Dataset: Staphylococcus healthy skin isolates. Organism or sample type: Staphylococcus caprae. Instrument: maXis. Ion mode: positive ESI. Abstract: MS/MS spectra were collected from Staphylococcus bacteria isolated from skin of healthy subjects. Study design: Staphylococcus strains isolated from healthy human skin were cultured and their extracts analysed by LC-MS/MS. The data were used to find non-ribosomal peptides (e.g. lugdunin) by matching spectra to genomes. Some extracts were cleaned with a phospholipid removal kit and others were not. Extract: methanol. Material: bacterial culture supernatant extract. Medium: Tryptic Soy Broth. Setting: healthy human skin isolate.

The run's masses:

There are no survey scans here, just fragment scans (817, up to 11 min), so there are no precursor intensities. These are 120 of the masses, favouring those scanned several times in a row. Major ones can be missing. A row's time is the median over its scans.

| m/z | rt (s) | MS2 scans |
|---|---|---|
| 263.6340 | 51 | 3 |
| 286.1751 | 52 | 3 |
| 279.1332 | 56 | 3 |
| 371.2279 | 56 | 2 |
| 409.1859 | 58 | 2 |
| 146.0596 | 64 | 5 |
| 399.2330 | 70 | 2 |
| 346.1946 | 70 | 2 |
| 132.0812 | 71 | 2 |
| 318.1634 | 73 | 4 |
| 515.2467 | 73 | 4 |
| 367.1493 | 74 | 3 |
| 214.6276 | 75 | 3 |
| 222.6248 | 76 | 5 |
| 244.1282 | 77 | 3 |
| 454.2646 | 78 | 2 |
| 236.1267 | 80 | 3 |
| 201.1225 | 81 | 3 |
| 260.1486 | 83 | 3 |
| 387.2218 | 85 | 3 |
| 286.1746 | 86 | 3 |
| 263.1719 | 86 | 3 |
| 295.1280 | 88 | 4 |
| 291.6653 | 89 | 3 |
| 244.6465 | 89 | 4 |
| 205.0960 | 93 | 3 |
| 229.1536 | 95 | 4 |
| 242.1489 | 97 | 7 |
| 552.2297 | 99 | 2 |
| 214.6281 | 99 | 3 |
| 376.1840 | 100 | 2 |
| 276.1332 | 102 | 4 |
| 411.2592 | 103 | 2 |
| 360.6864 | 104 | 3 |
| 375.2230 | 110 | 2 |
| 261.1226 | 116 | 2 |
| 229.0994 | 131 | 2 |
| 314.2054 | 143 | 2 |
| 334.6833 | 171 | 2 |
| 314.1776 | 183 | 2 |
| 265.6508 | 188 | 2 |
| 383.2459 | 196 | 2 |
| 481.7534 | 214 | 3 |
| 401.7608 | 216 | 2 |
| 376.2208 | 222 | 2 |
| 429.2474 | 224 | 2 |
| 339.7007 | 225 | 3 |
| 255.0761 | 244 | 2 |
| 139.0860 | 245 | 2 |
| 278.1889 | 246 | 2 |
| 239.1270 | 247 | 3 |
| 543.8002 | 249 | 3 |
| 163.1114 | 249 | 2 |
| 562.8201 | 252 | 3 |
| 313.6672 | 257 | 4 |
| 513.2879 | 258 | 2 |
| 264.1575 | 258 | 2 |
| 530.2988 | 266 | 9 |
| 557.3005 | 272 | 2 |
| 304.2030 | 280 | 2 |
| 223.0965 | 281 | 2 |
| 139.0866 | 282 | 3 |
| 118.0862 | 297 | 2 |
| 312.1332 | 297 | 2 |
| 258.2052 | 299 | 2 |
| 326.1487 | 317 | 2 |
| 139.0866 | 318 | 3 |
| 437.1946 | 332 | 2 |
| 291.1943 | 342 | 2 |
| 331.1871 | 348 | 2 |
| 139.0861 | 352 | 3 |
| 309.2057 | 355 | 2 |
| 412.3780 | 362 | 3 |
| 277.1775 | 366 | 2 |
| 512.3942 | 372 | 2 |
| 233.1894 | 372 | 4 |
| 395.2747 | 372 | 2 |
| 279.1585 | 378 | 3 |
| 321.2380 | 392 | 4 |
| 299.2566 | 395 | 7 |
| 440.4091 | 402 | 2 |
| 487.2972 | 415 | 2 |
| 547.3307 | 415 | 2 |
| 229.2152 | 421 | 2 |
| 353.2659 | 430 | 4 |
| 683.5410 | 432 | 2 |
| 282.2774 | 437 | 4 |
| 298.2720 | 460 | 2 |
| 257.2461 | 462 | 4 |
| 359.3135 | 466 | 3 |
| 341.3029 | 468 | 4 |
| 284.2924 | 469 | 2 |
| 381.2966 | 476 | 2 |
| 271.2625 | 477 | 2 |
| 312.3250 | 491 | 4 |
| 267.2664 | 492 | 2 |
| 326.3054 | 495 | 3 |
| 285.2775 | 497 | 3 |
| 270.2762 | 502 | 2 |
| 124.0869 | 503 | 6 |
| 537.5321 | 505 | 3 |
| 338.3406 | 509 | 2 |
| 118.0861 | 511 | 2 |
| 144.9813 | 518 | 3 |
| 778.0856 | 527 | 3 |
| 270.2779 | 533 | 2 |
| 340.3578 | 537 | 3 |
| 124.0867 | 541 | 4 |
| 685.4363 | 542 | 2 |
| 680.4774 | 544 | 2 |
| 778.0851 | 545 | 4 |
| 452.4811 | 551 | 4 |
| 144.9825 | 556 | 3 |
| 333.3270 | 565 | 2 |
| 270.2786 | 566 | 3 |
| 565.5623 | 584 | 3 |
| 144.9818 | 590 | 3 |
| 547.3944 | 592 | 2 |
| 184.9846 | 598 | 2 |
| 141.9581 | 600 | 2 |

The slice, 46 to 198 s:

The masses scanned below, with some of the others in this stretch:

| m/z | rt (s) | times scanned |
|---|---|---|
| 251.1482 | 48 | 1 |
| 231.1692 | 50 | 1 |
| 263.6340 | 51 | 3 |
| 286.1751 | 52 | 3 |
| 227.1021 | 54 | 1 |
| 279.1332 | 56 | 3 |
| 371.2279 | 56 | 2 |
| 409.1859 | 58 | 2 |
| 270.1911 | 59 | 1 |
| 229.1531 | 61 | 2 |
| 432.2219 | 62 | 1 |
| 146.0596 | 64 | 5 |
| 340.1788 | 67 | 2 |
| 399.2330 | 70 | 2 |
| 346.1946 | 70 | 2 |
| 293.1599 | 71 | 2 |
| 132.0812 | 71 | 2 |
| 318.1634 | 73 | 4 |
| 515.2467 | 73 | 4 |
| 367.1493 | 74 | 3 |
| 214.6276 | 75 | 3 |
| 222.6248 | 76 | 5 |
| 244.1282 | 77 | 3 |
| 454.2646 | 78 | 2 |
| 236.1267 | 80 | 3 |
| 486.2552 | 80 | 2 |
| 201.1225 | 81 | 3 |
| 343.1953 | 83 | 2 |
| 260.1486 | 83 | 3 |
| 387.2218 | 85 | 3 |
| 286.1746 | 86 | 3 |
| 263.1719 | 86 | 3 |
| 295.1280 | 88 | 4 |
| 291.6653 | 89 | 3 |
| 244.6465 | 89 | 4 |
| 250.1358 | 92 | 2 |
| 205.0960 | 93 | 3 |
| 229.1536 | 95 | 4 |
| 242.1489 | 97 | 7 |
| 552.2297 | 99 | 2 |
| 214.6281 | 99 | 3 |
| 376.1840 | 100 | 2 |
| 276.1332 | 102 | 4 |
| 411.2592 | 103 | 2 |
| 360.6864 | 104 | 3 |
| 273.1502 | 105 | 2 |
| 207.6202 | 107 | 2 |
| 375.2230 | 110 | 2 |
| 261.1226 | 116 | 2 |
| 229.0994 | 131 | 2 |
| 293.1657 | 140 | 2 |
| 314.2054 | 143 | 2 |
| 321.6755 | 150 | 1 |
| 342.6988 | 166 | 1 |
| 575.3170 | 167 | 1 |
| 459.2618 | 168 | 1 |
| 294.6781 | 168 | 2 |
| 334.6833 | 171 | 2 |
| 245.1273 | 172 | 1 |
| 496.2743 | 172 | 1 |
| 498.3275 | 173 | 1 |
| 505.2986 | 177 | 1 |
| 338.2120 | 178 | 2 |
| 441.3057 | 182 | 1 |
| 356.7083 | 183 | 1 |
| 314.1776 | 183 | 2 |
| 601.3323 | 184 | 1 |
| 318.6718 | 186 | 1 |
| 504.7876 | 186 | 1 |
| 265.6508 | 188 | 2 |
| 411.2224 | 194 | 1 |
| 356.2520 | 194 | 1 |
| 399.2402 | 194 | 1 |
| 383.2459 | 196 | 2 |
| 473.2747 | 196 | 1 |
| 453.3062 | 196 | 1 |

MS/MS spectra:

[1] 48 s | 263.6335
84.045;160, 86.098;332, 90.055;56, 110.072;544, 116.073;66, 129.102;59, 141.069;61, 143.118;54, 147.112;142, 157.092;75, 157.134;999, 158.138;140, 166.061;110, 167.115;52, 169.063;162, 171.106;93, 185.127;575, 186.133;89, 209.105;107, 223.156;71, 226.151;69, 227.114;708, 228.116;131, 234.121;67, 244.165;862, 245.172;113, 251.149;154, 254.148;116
Formula: undetermined. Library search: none.

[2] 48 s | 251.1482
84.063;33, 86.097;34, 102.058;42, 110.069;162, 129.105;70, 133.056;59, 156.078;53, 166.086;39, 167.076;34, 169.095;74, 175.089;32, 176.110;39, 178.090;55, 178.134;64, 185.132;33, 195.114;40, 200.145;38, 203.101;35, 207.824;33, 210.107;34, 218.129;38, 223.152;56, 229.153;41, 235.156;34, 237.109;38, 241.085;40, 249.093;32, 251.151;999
Ion formula probably C12H19N4O2+. This scan alone may not settle the call.

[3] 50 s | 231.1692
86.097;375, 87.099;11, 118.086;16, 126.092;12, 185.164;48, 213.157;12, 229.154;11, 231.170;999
[M+H]+ of C11H22N2O3; a weak lead is H-Ile-Val-OH, CCC(C)C(N)C(=O)NC(C(=O)O)C(C)C or something close to it. Likely class: Carboxylic acids and derivatives.
Peaks: 231.170: precursor; 185.164: C10H21N2O+ loss of CH2O2; 118.086: C5H12NO2+; 86.097: C5H12N+

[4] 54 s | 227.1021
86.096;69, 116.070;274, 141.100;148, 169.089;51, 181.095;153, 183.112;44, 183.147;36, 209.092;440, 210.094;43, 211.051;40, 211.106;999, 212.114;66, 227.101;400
Ion formula probably C10H15N2O4+.
Structure candidates for C10H14N2O4 [M+H]+, most likely first: Cyclo(Pro-Glu), O=C(O)CCC1NC(=O)C2CCCN2C1=O (0.35); something else (0.65)
Peaks: 227.101: precursor; 209.092: C10H13N2O3+ loss of H2O; 183.112: C9H15N2O2+ loss of CO2; 181.095: C9H13N2O2+ loss of CH2O2; 141.100: C7H13N2O+ loss of C3H2O3; 116.070: C5H10NO2+; 86.096: C5H12N+

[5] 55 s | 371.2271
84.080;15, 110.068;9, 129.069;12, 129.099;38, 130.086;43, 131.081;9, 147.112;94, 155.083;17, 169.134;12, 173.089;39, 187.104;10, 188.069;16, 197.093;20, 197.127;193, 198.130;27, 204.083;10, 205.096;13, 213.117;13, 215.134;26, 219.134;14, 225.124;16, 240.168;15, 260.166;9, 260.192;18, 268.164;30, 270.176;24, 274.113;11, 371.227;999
Ion C17H31N4O5+, likely [M+H]+ of C17H30N4O5; structure open. This scan alone may not settle the call.
Structure candidates for C17H30N4O5 [M+H]+, most likely first: Pyroglutamylisoleucyllysine, CCC(C)C(NC(=O)C1CCC(=O)N1)C(=O)NC(CCCCN)C(=O)O (0.10); PyroGlu-Leu-Lys, CC(C)CC(NC(=O)C1CCC(=O)N1)C(=O)NC(CCCCN)C(=O)O (0.09); something else (0.81)
Peaks: 371.227: precursor; 268.164: C13H22N3O3+; 260.166: C16H22NO2+; 240.168: C12H22N3O2+; 225.124: C11H17N2O3+; 219.134: C9H19N2O4+; 213.117: C5H17N4O5+; 204.083: C15H10N+; 197.127: C10H17N2O2+; 197.093: C9H13N2O3+; 188.069: C11H10NO2+; 169.134: C9H17N2O+; 155.083: C12H11+; 147.112: C6H15N2O2+; 131.081: C5H11N2O2+; 130.086: C6H12NO2+; 129.069: C10H9+; 84.080: C5H10N+

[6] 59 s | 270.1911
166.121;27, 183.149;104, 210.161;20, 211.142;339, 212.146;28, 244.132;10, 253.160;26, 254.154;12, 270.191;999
[M+H]+ of C12H23N5O2; a weak lead is cyclo(L-Leu-Arg), CC(C)CC1NC(=O)C(CCCNC(=N)N)NC1=O or something close to it. Likely class: Carboxylic acids and derivatives.
Structure candidates for C12H23N5O2 [M+H]+, most likely first: cyclo(L-Leu-Arg), CC(C)CC1NC(=O)C(CCCNC(=N)N)NC1=O (0.36); CCC(C)C1NC(=O)C(CCCNC(=N)N)NC1=O (in silico) (0.08); something else (0.56)
Peaks: 270.191: precursor; 210.161: C11H20N3O+ loss of CH4N2O; 183.149: C10H19N2O+ loss of C2H5N3O

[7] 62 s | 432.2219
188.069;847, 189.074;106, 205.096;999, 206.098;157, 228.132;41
[M+H]+ of C21H29N5O5; a weak lead is CC(C)CC(NC(=O)C(N)CC(N)=O)C(=O)NC(Cc1c[nH]c2ccccc12)C(=O)O or something close to it. Likely class: Polypeptides.
Structure candidates for C21H29N5O5 [M+H]+, most likely first: CC(C)CC(NC(=O)C(N)CC(N)=O)C(=O)NC(Cc1c[nH]c2ccccc12)C(=O)O (0.23); CCC(C)C(NC(=O)C(N)CC(N)=O)C(=O)NC(Cc1c[nH]c2ccccc12)C(=O)O (0.07); something else (0.70)
Peaks: 205.096: C11H13N2O2+

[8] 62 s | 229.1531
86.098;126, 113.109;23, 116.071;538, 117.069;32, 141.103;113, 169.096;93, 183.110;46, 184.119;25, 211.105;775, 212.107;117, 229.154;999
Ion C11H21N2O3+, likely [M+H]+ of C11H20N2O3; structure open.

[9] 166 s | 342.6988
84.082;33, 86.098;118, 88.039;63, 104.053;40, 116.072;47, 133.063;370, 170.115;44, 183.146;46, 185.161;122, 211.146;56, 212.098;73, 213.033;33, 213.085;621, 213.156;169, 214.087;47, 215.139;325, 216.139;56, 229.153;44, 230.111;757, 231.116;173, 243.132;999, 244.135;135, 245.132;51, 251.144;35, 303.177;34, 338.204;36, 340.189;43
Fragments with one fitting formula: 88.039 C3H6NO2+, 86.098 C5H12N+. Formula: undetermined. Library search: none.

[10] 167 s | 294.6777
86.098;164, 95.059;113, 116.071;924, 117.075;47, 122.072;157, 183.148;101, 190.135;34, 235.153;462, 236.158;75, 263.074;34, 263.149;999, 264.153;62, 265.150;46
Fragments with one fitting formula: 86.098 C5H12N+. Often a marker: 86.098 (leucine or isoleucine immonium); isomers are possible. Formula: undetermined. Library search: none.

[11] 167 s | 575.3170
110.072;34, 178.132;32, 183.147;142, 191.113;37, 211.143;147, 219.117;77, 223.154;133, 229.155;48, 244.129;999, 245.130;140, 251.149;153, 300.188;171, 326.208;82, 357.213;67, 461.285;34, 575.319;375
[M+H]+ of C28H42N6O7; a weak lead is CC(C)CC(NC(=O)C(C)N)C(=O)NC(Cc1ccccc1)C(=O)NC(CCC(N)=O)C(=O)N1CCCC1C(=O)O or something close to it. Likely class: Polypeptides.
Peaks: 575.319: precursor; 244.129: C10H18N3O4+; 229.155: C11H21N2O3+; 219.117: C17H15+; 211.143: C11H19N2O2+

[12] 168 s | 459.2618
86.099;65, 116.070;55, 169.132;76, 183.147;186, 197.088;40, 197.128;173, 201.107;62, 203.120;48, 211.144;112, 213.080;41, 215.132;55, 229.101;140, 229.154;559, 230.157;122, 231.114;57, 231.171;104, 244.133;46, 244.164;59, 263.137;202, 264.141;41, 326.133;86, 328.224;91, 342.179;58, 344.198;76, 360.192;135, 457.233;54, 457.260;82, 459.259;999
Ion formula probably C21H39N4O5S+.
Peaks: 459.259: precursor; 360.192: C16H30N3O4S+ loss of C5H9NO; 328.224: C16H30N3O4+; 244.164: C11H22N3O3+; 244.133: C15H18NO2+; 231.171: C11H23N2O3+; 229.154: C11H21N2O3+; 215.132: C9H19N4S+; 211.144: C11H19N2O2+; 203.120: C9H19N2OS+; 201.107: C9H17N2OS+; 197.128: C10H17N2O2+; 197.088: C4H13N4O5+; 169.132: C9H17N2O+; 116.070: C5H10NO2+

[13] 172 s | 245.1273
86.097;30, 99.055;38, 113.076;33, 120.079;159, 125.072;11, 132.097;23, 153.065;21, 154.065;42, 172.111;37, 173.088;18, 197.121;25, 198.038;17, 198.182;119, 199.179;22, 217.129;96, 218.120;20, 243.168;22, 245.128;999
Ion formula probably C14H17N2O2+.

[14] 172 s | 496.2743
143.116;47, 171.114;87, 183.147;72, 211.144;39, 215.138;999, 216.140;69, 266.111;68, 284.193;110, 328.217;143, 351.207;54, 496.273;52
Ion formula probably C23H38N5O7+.
Peaks: 496.273: precursor; 351.207: C22H27N2O2+; 328.217: C11H30N5O6+; 284.193: C9H26N5O5+; 215.138: C10H19N2O3+; 171.114: C8H15N2O2+

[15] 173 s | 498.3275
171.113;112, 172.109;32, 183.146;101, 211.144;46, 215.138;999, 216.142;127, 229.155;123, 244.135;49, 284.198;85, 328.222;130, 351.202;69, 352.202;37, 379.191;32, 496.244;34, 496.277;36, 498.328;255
Ion C24H44N5O6+, likely [M+H]+ of C24H43N5O6; structure open.
Peaks: 498.328: precursor; 284.198: C14H26N3O3+; 244.135: C15H18NO2+; 229.155: C11H21N2O3+; 215.138: C10H19N2O3+; 211.144: C11H19N2O2+; 171.113: C8H15N2O2+

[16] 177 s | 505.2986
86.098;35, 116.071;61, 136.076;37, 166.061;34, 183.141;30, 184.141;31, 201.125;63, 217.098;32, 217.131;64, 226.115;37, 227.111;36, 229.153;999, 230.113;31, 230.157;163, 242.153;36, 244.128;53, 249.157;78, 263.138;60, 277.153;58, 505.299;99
[M+H]+ of C26H40N4O6; a weak lead is CCC(C)C(NC(=O)C1CCCN1C(=O)C(NC(=O)C(N)Cc1ccc(O)cc1)C(C)CC)C(=O)O or something close to it. This scan alone may not settle the call.
Structure candidates for C26H40N4O6 [M+H]+, most likely first: CCC(C)C(NC(=O)C1CCCN1C(=O)C(NC(=O)C(N)Cc1ccc(O)cc1)C(C)CC)C(=O)O (0.31); CCC(C)C(NC(=O)C1CCCN1C(=O)C(CC(C)C)NC(=O)C(N)Cc1ccc(O)cc1)C(=O)O (in silico) (0.03); something else (0.66)
Peaks: 505.299: precursor; 263.138: C14H19N2O3+; 244.128: C10H18N3O4+; 229.153: C11H21N2O3+; 116.071: C5H10NO2+

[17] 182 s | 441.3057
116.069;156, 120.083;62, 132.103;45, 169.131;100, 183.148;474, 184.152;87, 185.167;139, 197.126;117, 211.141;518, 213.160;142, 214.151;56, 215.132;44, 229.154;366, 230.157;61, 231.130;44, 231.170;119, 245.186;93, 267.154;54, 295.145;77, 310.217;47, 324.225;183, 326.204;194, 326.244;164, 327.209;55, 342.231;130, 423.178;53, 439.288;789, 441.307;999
Ion C22H41N4O5+, likely [M+H]+ of C22H40N4O5; structure open.
Peaks: 441.307: precursor; 326.244: C17H32N3O3+; 326.204: C16H28N3O4+; 324.225: C17H30N3O3+; 310.217: C21H28NO+; 245.186: C12H25N2O3+; 231.170: C11H23N2O3+; 229.154: C11H21N2O3+; 213.160: C11H21N2O2+; 211.141: C6H19N4O4+; 185.167: C10H21N2O+; 183.148: C10H19N2O+; 132.103: C6H14NO2+; 116.069: C5H10NO2+

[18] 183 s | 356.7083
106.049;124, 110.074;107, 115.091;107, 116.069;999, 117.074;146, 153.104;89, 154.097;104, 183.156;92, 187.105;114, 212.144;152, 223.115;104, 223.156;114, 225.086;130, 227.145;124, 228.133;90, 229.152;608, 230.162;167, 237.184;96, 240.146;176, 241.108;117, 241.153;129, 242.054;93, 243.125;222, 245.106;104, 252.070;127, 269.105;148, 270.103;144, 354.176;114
Fragments with one fitting formula: 153.104 C8H13N2O+, 116.069 C5H10NO2+, 106.049 C3H8NO3+. Formula: undetermined. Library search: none.

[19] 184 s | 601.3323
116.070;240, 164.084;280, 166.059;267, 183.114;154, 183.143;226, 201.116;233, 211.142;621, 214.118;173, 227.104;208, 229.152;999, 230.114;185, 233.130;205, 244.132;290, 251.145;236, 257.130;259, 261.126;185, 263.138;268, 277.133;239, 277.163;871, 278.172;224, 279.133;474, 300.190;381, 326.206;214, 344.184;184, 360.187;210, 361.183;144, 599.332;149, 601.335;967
Ion C30H45N6O7+, likely [M+H]+ of C30H44N6O7; structure open. This scan alone may not settle the call.
Peaks: 360.187: C14H26N5O6+; 277.133: C18H17N2O+; 244.132: C15H18NO2+; 230.114: C9H16N3O4+; 229.152: C11H21N2O3+; 214.118: C9H16N3O3+; 183.114: C9H15N2O2+; 116.070: C5H10NO2+

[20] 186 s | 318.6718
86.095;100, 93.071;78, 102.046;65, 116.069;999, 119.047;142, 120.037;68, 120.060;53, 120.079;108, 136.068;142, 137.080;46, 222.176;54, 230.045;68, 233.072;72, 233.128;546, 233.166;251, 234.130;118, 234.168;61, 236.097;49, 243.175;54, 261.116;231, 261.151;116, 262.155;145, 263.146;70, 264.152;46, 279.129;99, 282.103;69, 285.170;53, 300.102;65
Fragments with one fitting formula: 116.069 C5H10NO2+, 93.071 C7H9+, 86.095 C5H12N+. Formula: undetermined. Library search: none.

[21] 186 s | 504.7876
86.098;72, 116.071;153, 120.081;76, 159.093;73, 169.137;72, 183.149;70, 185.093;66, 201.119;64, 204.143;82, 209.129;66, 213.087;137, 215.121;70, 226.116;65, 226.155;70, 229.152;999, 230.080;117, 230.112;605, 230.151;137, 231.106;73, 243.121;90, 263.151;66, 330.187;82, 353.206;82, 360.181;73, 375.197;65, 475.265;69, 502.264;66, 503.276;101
Fragments with one fitting formula: 116.071 C5H10NO2+, 86.098 C5H12N+. Formula: undetermined. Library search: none.

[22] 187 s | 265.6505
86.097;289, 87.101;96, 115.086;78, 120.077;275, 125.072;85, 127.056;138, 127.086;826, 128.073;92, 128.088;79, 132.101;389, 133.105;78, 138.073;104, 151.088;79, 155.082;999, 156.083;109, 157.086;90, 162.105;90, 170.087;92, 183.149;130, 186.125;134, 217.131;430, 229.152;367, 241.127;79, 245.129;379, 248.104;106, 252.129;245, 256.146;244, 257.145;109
Formula: undetermined. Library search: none.

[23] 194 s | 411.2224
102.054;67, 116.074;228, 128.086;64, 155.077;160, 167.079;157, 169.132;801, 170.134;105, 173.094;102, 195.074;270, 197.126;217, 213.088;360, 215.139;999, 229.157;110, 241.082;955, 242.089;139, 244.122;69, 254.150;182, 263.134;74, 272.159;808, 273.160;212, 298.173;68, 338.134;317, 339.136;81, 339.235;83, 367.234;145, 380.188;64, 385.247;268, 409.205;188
Precursor loses CO2 to 367.234. Fragments with one fitting formula: 102.054 C4H8NO2+. Formula: undetermined. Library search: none.

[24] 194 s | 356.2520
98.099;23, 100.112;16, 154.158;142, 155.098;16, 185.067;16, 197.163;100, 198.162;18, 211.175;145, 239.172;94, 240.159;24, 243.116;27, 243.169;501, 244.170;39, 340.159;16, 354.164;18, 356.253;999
Ion C18H34N3O4+, likely [M+H]+ of C18H33N3O4; structure open. Likely class: Carboxylic acids and derivatives. This scan alone may not settle the call.
Peaks: 356.253: precursor; 243.169: C12H23N2O3+; 240.159: C13H22NO3+; 239.172: C13H23N2O2+; 197.163: C11H21N2O+; 154.158: C10H20N+

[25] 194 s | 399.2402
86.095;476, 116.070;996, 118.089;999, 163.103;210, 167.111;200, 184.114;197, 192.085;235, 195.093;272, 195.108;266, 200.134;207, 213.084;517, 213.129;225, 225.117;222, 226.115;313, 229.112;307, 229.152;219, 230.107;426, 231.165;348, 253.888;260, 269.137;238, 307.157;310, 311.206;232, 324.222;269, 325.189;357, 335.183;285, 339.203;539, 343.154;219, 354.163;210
Fragments with one fitting formula: 116.070 C5H10NO2+, 86.095 C5H12N+. Often a marker: 86.095 (leucine or isoleucine immonium); isomers are possible. Formula: undetermined. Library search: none.

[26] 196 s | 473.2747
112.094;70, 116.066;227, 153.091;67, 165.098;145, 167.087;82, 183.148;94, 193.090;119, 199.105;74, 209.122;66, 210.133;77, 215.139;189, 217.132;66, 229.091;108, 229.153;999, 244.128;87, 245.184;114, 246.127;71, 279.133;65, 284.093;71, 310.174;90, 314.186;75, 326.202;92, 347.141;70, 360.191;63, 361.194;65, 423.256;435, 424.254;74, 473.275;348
Ion C25H37N4O5+, likely [M+H]+ of C25H36N4O5; structure open. Likely class: Polypeptides. This scan alone may not settle the call.
Structure candidates for C25H36N4O5 [M+H]+, most likely first: CCC(C)C(NC(=O)C1CCCN1C(=O)C(Cc1ccccc1)NC(=O)C1CCCN1)C(=O)O (in silico) (0.17); CC(C)CC(NC(=O)C1CCCN1C(=O)C(Cc1ccccc1)NC(=O)C1CCCN1)C(=O)O (in silico) (0.03); something else (0.80)
Peaks: 473.275: precursor; 423.256: C21H35N4O5+ loss of C4H2; 361.194: C23H25N2O2+; 310.174: C15H24N3O4+; 284.093: C16H14NO4+; 279.133: C14H19N2O4+; 246.127: C18H16N+; 245.184: C12H25N2O3+; 244.128: C10H18N3O4+; 229.153: C11H21N2O3+; 229.091: C8H13N4O4+; 217.132: C13H17N2O+; 215.139: C10H19N2O3+; 210.133: C8H20NO5+; 209.122: C6H17N4O4+; 183.148: C10H19N2O+; 167.087: C13H11+; 165.098: C4H13N4O3+; 153.091: C9H13O2+

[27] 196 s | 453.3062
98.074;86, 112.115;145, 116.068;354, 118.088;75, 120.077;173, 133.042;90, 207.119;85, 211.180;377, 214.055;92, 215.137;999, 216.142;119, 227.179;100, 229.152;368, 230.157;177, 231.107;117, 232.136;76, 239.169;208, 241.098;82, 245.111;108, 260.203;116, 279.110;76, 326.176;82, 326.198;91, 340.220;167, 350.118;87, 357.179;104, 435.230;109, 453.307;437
Ion formula probably C23H41N4O5+. This scan alone may not settle the call.
Peaks: 453.307: precursor; 340.220: C17H30N3O4+; 326.198: C17H28NO5+; 260.203: C17H26NO+; 245.111: C10H17N2O5+; 241.098: C14H13N2O2+; 239.169: C8H23N4O4+; 232.136: C14H18NO2+; 231.107: C8H15N4O4+; 229.152: C11H21N2O3+; 227.179: C17H23+; 215.137: C10H19N2O3+; 211.180: C12H23N2O+; 120.077: C3H10N3O2+; 118.088: C5H12NO2+

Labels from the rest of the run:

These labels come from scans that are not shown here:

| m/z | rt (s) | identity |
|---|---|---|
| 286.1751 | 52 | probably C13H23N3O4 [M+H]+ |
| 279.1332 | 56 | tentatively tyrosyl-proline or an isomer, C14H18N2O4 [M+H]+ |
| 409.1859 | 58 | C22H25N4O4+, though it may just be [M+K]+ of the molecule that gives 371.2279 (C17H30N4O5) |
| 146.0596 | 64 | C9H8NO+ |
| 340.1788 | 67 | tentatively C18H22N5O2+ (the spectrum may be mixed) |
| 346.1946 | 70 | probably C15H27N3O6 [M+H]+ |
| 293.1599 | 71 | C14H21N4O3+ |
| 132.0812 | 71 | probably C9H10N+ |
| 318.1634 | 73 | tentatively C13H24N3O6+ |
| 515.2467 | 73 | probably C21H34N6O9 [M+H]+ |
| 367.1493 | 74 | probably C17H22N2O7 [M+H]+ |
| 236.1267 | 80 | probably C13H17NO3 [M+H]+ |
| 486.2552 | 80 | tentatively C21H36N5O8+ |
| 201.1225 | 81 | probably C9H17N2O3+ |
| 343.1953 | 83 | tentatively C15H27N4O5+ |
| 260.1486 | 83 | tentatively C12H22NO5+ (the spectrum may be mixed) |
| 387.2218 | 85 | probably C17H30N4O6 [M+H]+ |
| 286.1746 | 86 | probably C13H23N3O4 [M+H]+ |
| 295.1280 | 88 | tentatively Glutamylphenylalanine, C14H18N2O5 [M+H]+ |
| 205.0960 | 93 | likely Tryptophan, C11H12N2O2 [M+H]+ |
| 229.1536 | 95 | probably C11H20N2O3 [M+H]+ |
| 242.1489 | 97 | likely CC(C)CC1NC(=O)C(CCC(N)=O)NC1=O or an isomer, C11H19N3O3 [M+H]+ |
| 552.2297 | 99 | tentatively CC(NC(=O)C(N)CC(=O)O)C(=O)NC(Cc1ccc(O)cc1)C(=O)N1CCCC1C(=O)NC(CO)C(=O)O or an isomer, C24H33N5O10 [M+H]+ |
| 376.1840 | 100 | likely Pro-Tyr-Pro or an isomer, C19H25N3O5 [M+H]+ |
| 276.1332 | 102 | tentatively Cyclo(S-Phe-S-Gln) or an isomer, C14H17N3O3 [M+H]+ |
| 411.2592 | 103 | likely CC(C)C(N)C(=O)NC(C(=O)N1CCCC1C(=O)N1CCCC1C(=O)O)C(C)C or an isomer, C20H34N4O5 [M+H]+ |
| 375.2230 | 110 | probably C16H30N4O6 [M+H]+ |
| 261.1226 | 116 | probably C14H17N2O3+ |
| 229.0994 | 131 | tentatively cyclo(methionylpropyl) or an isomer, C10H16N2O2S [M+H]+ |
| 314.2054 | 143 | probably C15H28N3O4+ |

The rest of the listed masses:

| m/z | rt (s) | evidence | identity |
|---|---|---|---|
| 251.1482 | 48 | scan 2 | tentatively C12H19N4O2+ |
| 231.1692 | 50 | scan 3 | tentatively H-Ile-Val-OH or an isomer, C11H22N2O3 [M+H]+ |
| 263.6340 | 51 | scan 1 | unassigned |
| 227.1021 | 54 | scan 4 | tentatively C10H15N2O4+ |
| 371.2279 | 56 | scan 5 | probably C17H30N4O5 [M+H]+ |
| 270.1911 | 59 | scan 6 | tentatively cyclo(L-Leu-Arg) or an isomer, C12H23N5O2 [M+H]+ |
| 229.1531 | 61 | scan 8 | probably C11H20N2O3 [M+H]+ |
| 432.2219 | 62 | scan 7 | tentatively CC(C)CC(NC(=O)C(N)CC(N)=O)C(=O)NC(Cc1c[nH]c2ccccc12)C(=O)O or an isomer, C21H29N5O5 [M+H]+ |
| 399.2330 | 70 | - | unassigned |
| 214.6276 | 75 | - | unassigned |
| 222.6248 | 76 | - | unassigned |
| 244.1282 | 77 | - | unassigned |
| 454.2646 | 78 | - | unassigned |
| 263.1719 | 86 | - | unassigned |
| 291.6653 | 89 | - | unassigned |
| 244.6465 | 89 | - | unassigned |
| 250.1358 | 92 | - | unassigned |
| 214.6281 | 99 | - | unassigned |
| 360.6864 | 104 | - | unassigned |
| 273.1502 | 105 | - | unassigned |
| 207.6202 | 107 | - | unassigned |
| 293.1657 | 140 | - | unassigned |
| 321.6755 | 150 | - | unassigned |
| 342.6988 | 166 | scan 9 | unassigned |
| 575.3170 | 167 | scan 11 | tentatively CC(C)CC(NC(=O)C(C)N)C(=O)NC(Cc1ccccc1)C(=O)NC(CCC(N)=O)C(=O)N1CCCC1C(=O)O or an isomer, C28H42N6O7 [M+H]+ |
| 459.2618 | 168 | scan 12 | tentatively C21H39N4O5S+ |
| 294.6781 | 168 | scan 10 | unassigned |
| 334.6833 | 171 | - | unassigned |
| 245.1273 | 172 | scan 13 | tentatively C14H17N2O2+ |
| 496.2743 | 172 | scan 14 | tentatively C23H38N5O7+ |
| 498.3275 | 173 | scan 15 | probably C24H43N5O6 [M+H]+ |
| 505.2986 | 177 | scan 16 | tentatively CCC(C)C(NC(=O)C1CCCN1C(=O)C(NC(=O)C(N)Cc1ccc(O)cc1)C(C)CC)C(=O)O or an isomer, C26H40N4O6 [M+H]+ |
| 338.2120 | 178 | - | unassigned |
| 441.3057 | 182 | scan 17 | probably C22H40N4O5 [M+H]+ |
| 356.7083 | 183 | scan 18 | unassigned |
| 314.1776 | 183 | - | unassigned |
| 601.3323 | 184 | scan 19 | probably C30H44N6O7 [M+H]+ |
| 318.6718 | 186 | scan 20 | unassigned |
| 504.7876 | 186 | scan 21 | unassigned |
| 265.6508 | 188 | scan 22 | unassigned |
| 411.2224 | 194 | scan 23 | unassigned |
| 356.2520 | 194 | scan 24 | probably C18H33N3O4 [M+H]+ |
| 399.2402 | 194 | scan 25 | unassigned |
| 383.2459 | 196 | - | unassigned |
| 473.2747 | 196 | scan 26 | probably C25H36N4O5 [M+H]+ |
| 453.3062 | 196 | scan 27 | tentatively C23H41N4O5+ |